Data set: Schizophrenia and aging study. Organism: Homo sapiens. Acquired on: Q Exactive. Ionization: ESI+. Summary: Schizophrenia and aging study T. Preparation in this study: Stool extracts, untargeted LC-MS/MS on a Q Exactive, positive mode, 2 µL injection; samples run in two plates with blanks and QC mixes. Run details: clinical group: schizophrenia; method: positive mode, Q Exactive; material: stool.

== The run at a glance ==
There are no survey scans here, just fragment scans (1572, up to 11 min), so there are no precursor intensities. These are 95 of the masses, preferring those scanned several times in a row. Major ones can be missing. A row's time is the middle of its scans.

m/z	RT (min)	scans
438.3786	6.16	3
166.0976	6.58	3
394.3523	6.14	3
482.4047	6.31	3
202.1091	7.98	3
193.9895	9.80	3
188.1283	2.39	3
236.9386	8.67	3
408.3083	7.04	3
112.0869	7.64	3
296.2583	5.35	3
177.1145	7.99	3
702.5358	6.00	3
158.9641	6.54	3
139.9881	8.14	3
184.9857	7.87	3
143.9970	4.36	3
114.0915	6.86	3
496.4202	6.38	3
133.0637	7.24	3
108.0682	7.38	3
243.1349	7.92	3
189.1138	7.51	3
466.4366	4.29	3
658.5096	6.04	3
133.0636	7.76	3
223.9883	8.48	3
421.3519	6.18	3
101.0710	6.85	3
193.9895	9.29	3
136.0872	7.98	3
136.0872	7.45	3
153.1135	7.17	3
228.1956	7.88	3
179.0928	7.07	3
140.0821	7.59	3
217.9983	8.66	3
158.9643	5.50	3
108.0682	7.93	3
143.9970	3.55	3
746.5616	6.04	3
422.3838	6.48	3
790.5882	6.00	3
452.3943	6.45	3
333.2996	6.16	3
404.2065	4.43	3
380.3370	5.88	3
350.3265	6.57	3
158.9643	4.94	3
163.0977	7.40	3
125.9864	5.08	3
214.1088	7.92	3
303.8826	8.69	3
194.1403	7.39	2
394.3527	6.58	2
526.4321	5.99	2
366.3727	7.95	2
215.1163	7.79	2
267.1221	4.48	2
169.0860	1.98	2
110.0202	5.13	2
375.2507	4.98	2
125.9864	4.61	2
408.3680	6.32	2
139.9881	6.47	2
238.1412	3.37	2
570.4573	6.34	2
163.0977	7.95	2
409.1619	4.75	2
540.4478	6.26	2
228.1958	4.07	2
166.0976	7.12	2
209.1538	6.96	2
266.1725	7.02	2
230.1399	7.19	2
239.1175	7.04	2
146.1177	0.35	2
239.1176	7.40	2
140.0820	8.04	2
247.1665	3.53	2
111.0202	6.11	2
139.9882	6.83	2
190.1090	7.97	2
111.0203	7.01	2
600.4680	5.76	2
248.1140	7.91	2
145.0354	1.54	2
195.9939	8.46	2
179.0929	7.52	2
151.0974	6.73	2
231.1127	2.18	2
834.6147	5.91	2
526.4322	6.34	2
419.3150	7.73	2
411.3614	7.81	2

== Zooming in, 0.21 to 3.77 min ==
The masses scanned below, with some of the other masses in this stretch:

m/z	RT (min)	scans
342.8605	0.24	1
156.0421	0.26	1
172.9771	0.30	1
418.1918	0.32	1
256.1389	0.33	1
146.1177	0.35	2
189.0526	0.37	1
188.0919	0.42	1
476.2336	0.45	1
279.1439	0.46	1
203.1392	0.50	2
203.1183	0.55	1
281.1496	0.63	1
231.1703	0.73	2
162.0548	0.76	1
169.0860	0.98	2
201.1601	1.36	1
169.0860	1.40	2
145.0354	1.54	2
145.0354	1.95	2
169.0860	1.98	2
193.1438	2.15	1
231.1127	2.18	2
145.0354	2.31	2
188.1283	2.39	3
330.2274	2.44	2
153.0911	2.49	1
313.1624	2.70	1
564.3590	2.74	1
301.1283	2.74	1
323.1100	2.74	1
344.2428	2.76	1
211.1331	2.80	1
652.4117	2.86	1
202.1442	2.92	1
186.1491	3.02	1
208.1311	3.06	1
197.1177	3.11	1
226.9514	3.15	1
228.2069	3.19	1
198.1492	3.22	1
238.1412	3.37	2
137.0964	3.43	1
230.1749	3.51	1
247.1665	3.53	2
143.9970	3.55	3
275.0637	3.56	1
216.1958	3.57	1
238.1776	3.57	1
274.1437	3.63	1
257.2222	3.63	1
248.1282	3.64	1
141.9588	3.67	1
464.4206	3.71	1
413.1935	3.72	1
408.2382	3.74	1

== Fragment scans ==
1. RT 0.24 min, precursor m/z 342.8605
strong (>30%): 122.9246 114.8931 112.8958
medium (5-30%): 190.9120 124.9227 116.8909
Likely inorganic or metal-containing ion. Confidence 0.80.

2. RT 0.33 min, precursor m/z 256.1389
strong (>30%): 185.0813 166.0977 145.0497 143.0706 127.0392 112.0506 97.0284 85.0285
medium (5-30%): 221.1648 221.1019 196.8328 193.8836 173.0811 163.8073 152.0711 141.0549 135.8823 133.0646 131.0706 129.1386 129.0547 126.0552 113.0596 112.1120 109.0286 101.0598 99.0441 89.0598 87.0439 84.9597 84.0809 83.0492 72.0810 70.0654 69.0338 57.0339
C9H22NO7+; most likely C9H18O7 as [M+NH4]+. No structure assigned. Confidence 0.78.
Peaks: 221.1019 C9H17O6+ loss of H2O + NH3 | 185.0813 C9H13O4+ | 173.0811 C8H13O4+ | 152.0711 C8H10NO2+ | 145.0497 C6H9O4+ | 143.0706 C7H11O3+ | 141.0549 C7H9O3+ | 131.0706 C6H11O3+ | 129.0547 C6H9O3+ | 127.0392 C6H7O3+ | 113.0596 C6H9O2+ | 109.0286 C6H5O2+ | 101.0598 C5H9O2+ | 99.0441 C5H7O2+ | 97.0284 C5H5O2+ | 89.0598 C4H9O2+ | 87.0439 C4H7O2+ | 85.0285 C4H5O2+ | 83.0492 C5H7O+ | 69.0338 C4H5O+ | 57.0339 C3H5O+

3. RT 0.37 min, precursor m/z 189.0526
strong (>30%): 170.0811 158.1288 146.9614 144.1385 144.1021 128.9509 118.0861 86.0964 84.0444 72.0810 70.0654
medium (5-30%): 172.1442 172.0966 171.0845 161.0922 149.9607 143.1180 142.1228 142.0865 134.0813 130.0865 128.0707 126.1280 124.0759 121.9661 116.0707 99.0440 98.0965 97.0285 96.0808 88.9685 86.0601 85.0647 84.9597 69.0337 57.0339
Fragments with one fitting formula: 99.0440 C5H7O2+, 97.0285 C5H5O2+, 86.0601 C4H8NO+, 85.0647 C5H9O+, 84.0444 C4H6NO+, 72.0810 C4H10N+, 70.0654 C4H8N+, 69.0337 C4H5O+, 57.0339 C3H5O+. Commonly read as 84.0444 (glutamate or glutamine fragment), 70.0654 (proline immonium), though other structures fit. No confident formula. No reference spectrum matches.

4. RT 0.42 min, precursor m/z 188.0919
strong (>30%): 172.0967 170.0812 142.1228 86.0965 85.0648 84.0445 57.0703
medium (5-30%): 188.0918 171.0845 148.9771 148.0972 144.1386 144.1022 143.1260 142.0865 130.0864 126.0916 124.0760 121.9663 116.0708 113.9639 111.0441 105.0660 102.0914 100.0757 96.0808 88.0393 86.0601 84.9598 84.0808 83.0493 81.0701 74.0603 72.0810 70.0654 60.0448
C8H14NO4+; most likely C8H13NO4 as [M+H]+. No structure assigned. Confidence 0.91.
Peaks: 188.0918 C8H14NO4+ (precursor) | 170.0812 C8H12NO3+ loss of H2O | 144.1022 C7H14NO2+ loss of CO2 | 142.0865 C7H12NO2+ loss of CH2O2 | 130.0864 C6H12NO2+ loss of C2H2O2 | 126.0916 C7H12NO+ loss of CH2O3 | 124.0760 C7H10NO+ loss of CH2O2 + H2O | 116.0708 C5H10NO2+ loss of C3H4O2 | 111.0441 C6H7O2+ loss of C2H7NO2 | 102.0914 C5H12NO+ loss of C3H2O3 | 100.0757 C5H10NO+ loss of C3H4O3 | 96.0808 C6H10N+ loss of C2H4O4 | 88.0393 C3H6NO2+ | 86.0965 C5H12N+ | 86.0601 C4H8NO+ | 85.0648 C5H9O+ | 84.0808 C5H10N+ | 84.0445 C4H6NO+ | 83.0493 C5H7O+ | 81.0701 C6H9+ | 74.0603 C3H8NO+ | 72.0810 C4H10N+ | 70.0654 C4H8N+ | 60.0448 C2H6NO+ | 57.0703 C4H9+

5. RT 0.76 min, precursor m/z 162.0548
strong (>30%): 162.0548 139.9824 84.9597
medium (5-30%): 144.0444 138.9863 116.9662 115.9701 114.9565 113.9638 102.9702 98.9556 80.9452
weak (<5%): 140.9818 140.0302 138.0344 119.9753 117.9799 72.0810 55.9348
Likely magnesium adduct ion: MgC3H12N3OS+. Confidence 0.56.

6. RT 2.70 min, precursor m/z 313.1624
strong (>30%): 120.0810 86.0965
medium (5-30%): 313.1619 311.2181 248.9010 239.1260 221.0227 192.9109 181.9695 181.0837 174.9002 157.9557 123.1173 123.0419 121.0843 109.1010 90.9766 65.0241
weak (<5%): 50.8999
Fragments with one fitting formula: 123.1173 C9H15+, 120.0810 C8H10N+, 109.1010 C8H13+, 86.0965 C5H12N+. Commonly read as 120.0810 (phenylalanine immonium), 86.0965 (leucine or isoleucine immonium), though other structures fit. No confident formula. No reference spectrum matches.

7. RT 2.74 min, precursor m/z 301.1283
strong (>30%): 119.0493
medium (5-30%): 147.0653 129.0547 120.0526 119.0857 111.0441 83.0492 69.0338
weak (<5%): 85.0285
Tentatively Cc1ccc(C(=O)OCC(O)C(O)C(O)C(O)CO)cc1 (C14H20O7, [M+H]+). Confidence 0.62.
Possible structures for C14H20O7 [M+H]+ (probability): 0.62 Cc1ccc(C(=O)OCC(O)C(O)C(O)C(O)CO)cc1 | 0.04 Cc1ccccc1C(=O)OCC(O)C(O)C(O)C(O)CO | 0.34 none of these
Peaks: 147.0653 C6H11O4+ | 129.0547 C6H9O3+ | 119.0857 C9H11+ | 119.0493 C8H7O+ | 111.0441 C6H7O2+ | 85.0285 C4H5O2+ | 83.0492 C5H7O+ | 69.0338 C4H5O+

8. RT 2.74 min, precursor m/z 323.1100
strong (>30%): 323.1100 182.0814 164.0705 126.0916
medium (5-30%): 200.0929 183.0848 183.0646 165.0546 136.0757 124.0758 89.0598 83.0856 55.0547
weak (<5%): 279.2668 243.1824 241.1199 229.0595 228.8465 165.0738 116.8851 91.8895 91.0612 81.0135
Comes out with scan 7, and together they fit one molecule, C14H20O7, as [M+H]+ there and [M+Na]+ here. That would make the ion C14H20NaO7+.

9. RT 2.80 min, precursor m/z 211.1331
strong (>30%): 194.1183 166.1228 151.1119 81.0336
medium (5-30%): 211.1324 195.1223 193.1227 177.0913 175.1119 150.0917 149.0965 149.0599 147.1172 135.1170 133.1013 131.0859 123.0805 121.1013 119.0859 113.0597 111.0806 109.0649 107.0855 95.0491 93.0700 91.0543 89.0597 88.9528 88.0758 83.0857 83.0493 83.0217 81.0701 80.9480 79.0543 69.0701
Ion formula C12H19O3+; adduct and structure open. Confidence 0.99.
Possible structures for C12H18O3 [M+H]+ (probability): 0.10 Jasmonic acid, CCC=CCC1C(=O)CCC1CC(=O)O | 0.90 none of these
Peaks: 211.1324 C12H19O3+ (precursor) | 193.1227 C12H17O2+ loss of H2O | 177.0913 C11H13O2+ | 175.1119 C12H15O+ loss of 2 H2O | 151.1119 C10H15O+ loss of C2H4O2 | 149.0965 C10H13O+ loss of C2H6O2 | 149.0599 C9H9O2+ | 147.1172 C11H15+ loss of CH2O2 + H2O | 135.1170 C10H15+ loss of C2H4O3 | 133.1013 C10H13+ loss of C2H6O3 | 131.0859 C10H11+ | 123.0805 C8H11O+ loss of C4H8O2 | 121.1013 C9H13+ loss of C3H6O3 | 119.0859 C9H11+ loss of C3H8O3 | 113.0597 C6H9O2+ loss of C6H10O | 111.0806 C7H11O+ | 109.0649 C7H9O+ | 107.0855 C8H11+ | 95.0491 C6H7O+ | 93.0700 C7H9+ | 91.0543 C7H7+ | 83.0857 C6H11+ | 83.0493 C5H7O+ | 81.0701 C6H9+ | 81.0336 C5H5O+ | 79.0543 C6H7+ | 69.0701 C5H9+

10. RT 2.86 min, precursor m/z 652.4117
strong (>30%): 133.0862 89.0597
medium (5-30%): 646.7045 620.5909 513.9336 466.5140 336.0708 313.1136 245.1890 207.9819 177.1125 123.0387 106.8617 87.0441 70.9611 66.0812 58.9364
Tentatively HO-PEG14-OH, OCCOCCOCCOCCOCCOCCOCCOCCOCCOCCOCCOCCOCCOCCO (C28H58O15, [M+NH4]+). Confidence 0.60. Class: Organooxygen compounds.
Possible structures for C28H58O15 [M+NH4]+ (probability): 0.60 HO-PEG14-OH, OCCOCCOCCOCCOCCOCCOCCOCCOCCOCCOCCOCCOCCOCCO | 0.40 none of these
Peaks: 313.1136 C11H21O10+ | 177.1125 C8H17O4+ | 133.0862 C6H13O3+ | 89.0597 C4H9O2+ | 87.0441 C4H7O2+

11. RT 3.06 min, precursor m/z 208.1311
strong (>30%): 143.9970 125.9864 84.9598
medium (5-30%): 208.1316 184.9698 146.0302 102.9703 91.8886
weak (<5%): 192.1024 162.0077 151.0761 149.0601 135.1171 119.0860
Ion formula C10H19NNaO2+; adduct and structure open. Another ion of the same compound would help confirm this. Much of the strong signal is not assigned to this ion.

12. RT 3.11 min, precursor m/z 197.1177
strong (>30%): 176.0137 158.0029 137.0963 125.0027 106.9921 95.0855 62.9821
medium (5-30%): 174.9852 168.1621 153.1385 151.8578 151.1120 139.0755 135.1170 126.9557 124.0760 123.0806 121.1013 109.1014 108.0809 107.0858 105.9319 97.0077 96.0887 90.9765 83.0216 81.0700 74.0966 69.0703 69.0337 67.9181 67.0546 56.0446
Ion formula probably C11H17O3+. This spectrum alone may not be enough to confirm it. Much of the strong signal is not assigned to this ion.

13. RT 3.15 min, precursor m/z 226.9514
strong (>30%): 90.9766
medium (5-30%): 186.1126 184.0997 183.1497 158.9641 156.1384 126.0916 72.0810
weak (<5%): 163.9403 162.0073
Likely salt cluster ion. A better scan would help confirm this. Confidence 0.78.

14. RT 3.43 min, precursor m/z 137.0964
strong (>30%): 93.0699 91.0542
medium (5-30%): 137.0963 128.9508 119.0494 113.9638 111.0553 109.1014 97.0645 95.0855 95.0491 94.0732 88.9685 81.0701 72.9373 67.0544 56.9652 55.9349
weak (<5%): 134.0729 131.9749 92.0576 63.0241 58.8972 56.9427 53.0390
Ion formula probably C9H13O+. Confidence 0.79.
Peaks: 137.0963 C9H13O+ (precursor) | 109.1014 C8H13+ loss of CO | 97.0645 C6H9O+ loss of C3H4 | 95.0855 C7H11+ loss of C2H2O | 95.0491 C6H7O+ loss of C3H6 | 93.0699 C7H9+ loss of C2H4O | 91.0542 C7H7+ loss of C2H6O | 81.0701 C6H9+ loss of C3H4O | 67.0544 C5H7+ loss of C4H6O

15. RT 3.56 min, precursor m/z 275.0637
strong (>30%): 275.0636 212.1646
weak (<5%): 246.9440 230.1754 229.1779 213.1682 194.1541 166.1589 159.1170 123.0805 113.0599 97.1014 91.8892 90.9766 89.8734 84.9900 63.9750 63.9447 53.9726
Fragments with one fitting formula: 113.0599 C6H9O2+. No confident formula. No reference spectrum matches.

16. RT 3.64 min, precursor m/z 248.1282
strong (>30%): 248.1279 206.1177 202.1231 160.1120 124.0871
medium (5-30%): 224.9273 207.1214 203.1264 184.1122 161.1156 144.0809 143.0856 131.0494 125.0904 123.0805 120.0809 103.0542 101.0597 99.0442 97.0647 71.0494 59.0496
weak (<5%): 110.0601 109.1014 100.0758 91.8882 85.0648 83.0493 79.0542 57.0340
C14H18NO3+; most likely C14H17NO3 as [M+H]+. No structure assigned. Confidence 0.86. Class: Carboxylic acids and derivatives. A better scan would help confirm this.
Peaks: 248.1279 C14H18NO3+ (precursor) | 206.1177 C12H16NO2+ loss of C2H2O | 202.1231 C13H16NO+ loss of CH2O2 | 184.1122 C13H14N+ loss of CH2O2 + H2O | 160.1120 C11H14N+ loss of C3H4O3 | 144.0809 C10H10N+ | 143.0856 C11H11+ | 131.0494 C9H7O+ | 123.0805 C8H11O+ | 120.0809 C8H10N+ | 110.0601 C6H8NO+ | 103.0542 C8H7+ | 101.0597 C5H9O2+ | 100.0758 C5H10NO+ | 99.0442 C5H7O2+ | 97.0647 C6H9O+ | 79.0542 C6H7+ | 71.0494 C4H7O+ | 59.0496 C3H7O+ | 57.0340 C3H5O+

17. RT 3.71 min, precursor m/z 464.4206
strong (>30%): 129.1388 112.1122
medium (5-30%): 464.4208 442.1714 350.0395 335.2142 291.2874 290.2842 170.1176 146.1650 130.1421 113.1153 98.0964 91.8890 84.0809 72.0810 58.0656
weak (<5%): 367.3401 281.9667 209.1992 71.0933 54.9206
Tentative formulas, best first: C28H54N3O2+, score 0.59. If right, neutral C28H53N3O2, [M+H]+. If C28H54N3O2+: fragments: 290.2842 C20H36N+, 170.1176 C9H16NO2+, 146.1650 C7H20N3+, 129.1388 C7H17N2+, 112.1122 C7H14N+, 98.0964 C6H12N+, 84.0809 C5H10N+, 72.0810 C4H10N+, 58.0656 C3H8N+. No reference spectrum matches.

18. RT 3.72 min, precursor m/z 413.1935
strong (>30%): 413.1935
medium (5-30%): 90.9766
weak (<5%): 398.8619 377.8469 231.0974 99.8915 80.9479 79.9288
Ion formula C22H30NaO6+; adduct and structure open. Another ion of the same compound would help confirm this.

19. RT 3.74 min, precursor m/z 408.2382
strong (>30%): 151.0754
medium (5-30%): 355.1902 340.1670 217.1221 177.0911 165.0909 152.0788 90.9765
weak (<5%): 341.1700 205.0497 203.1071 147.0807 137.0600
Tentatively 2,3-bis[(3,4-dimethoxyphenyl)methyl]butane-1,4-diol, COc1ccc(CC(CO)C(CO)Cc2ccc(OC)c(OC)c2)cc1OC (C22H30O6, [M+NH4]+). Confidence 0.50. Class: Dibenzylbutane lignans.
Possible structures for C22H30O6 [M+NH4]+ (probability): 0.50 2,3-bis[(3,4-dimethoxyphenyl)methyl]butane-1,4-diol, COc1ccc(CC(CO)C(CO)Cc2ccc(OC)c(OC)c2)cc1OC | 0.50 none of these
Peaks: 355.1902 C22H27O4+ loss of 2 H2O + NH3 | 340.1670 C21H24O4+• | 217.1221 C14H17O2+ | 177.0911 C11H13O2+ | 165.0909 C10H13O2+ | 151.0754 C9H11O2+ | 147.0807 C10H11O+ | 137.0600 C8H9O2+

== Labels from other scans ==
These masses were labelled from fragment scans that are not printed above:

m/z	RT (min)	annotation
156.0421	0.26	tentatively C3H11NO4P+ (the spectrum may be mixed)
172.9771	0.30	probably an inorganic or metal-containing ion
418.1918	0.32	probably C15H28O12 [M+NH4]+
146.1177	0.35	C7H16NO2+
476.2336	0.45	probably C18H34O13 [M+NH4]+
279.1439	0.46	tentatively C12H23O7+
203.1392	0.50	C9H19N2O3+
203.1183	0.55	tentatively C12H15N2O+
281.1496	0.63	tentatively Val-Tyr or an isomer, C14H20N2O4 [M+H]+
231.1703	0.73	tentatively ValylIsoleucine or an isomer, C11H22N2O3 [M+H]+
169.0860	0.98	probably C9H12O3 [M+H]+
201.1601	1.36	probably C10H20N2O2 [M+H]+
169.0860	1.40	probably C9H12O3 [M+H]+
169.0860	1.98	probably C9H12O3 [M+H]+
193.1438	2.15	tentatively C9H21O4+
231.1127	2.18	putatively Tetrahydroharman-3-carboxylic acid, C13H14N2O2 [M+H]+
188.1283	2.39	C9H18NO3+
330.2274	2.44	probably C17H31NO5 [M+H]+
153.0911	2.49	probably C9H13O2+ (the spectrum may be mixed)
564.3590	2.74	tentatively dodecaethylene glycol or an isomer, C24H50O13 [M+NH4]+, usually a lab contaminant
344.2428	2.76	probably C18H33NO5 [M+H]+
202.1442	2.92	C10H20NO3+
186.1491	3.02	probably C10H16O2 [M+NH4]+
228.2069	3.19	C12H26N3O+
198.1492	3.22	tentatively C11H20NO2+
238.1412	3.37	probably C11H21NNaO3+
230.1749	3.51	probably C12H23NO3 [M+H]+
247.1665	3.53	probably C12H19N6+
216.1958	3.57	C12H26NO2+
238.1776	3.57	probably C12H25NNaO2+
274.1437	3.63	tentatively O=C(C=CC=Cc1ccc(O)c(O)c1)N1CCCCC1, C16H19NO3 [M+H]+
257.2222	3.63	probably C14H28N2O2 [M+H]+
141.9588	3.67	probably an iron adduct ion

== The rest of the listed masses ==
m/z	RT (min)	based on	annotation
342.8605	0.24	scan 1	probably an inorganic or metal-containing ion
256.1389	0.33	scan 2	probably C9H18O7 [M+NH4]+
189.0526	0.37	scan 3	unlabelled
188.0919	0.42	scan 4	probably C8H13NO4 [M+H]+
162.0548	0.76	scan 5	probably a magnesium adduct ion
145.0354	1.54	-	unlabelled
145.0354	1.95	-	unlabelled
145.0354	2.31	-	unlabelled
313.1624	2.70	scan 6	unlabelled
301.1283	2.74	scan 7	tentatively Cc1ccc(C(=O)OCC(O)C(O)C(O)C(O)CO)cc1, C14H20O7 [M+H]+
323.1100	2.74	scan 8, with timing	probably [M+Na]+ of the molecule that gives 301.1283 (tentatively Cc1ccc(C(=O)OCC(O)C(O)C(O)C(O)CO)cc1)
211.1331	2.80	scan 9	C12H19O3+
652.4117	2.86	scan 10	tentatively HO-PEG14-OH, C28H58O15 [M+NH4]+, usually a lab contaminant
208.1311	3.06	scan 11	probably C10H19NNaO2+ (the spectrum may be mixed)
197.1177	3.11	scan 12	tentatively C11H17O3+ (the spectrum may be mixed)
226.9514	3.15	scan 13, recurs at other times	probably a salt cluster ion (perhaps background, or a peak's tail)
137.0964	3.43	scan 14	tentatively C9H13O+
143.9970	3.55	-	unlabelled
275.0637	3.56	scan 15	unlabelled
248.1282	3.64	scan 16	probably C14H17NO3 [M+H]+
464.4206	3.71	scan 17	unlabelled
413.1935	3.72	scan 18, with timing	probably [M+Na]+ of the molecule that gives 408.2382 (C22H30O6)
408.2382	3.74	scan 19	tentatively 2,3-bis[(3,4-dimethoxyphenyl)methyl]butane-1,4-diol, C22H30O6 [M+NH4]+

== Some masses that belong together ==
- At 2.74 min, 2 masses probably come from one molecule, tentatively Cc1ccc(C(=O)OCC(O)C(O)C(O)C(O)CO)cc1 (C14H20O7): 301.1283 [M+H]+ and 323.1100 [M+Na]+.
- At 3.74 min, 2 masses probably come from one molecule, tentatively 2,3-bis[(3,4-dimethoxyphenyl)methyl]butane-1,4-diol (C22H30O6): 408.2382 [M+NH4]+ and 413.1935 [M+Na]+.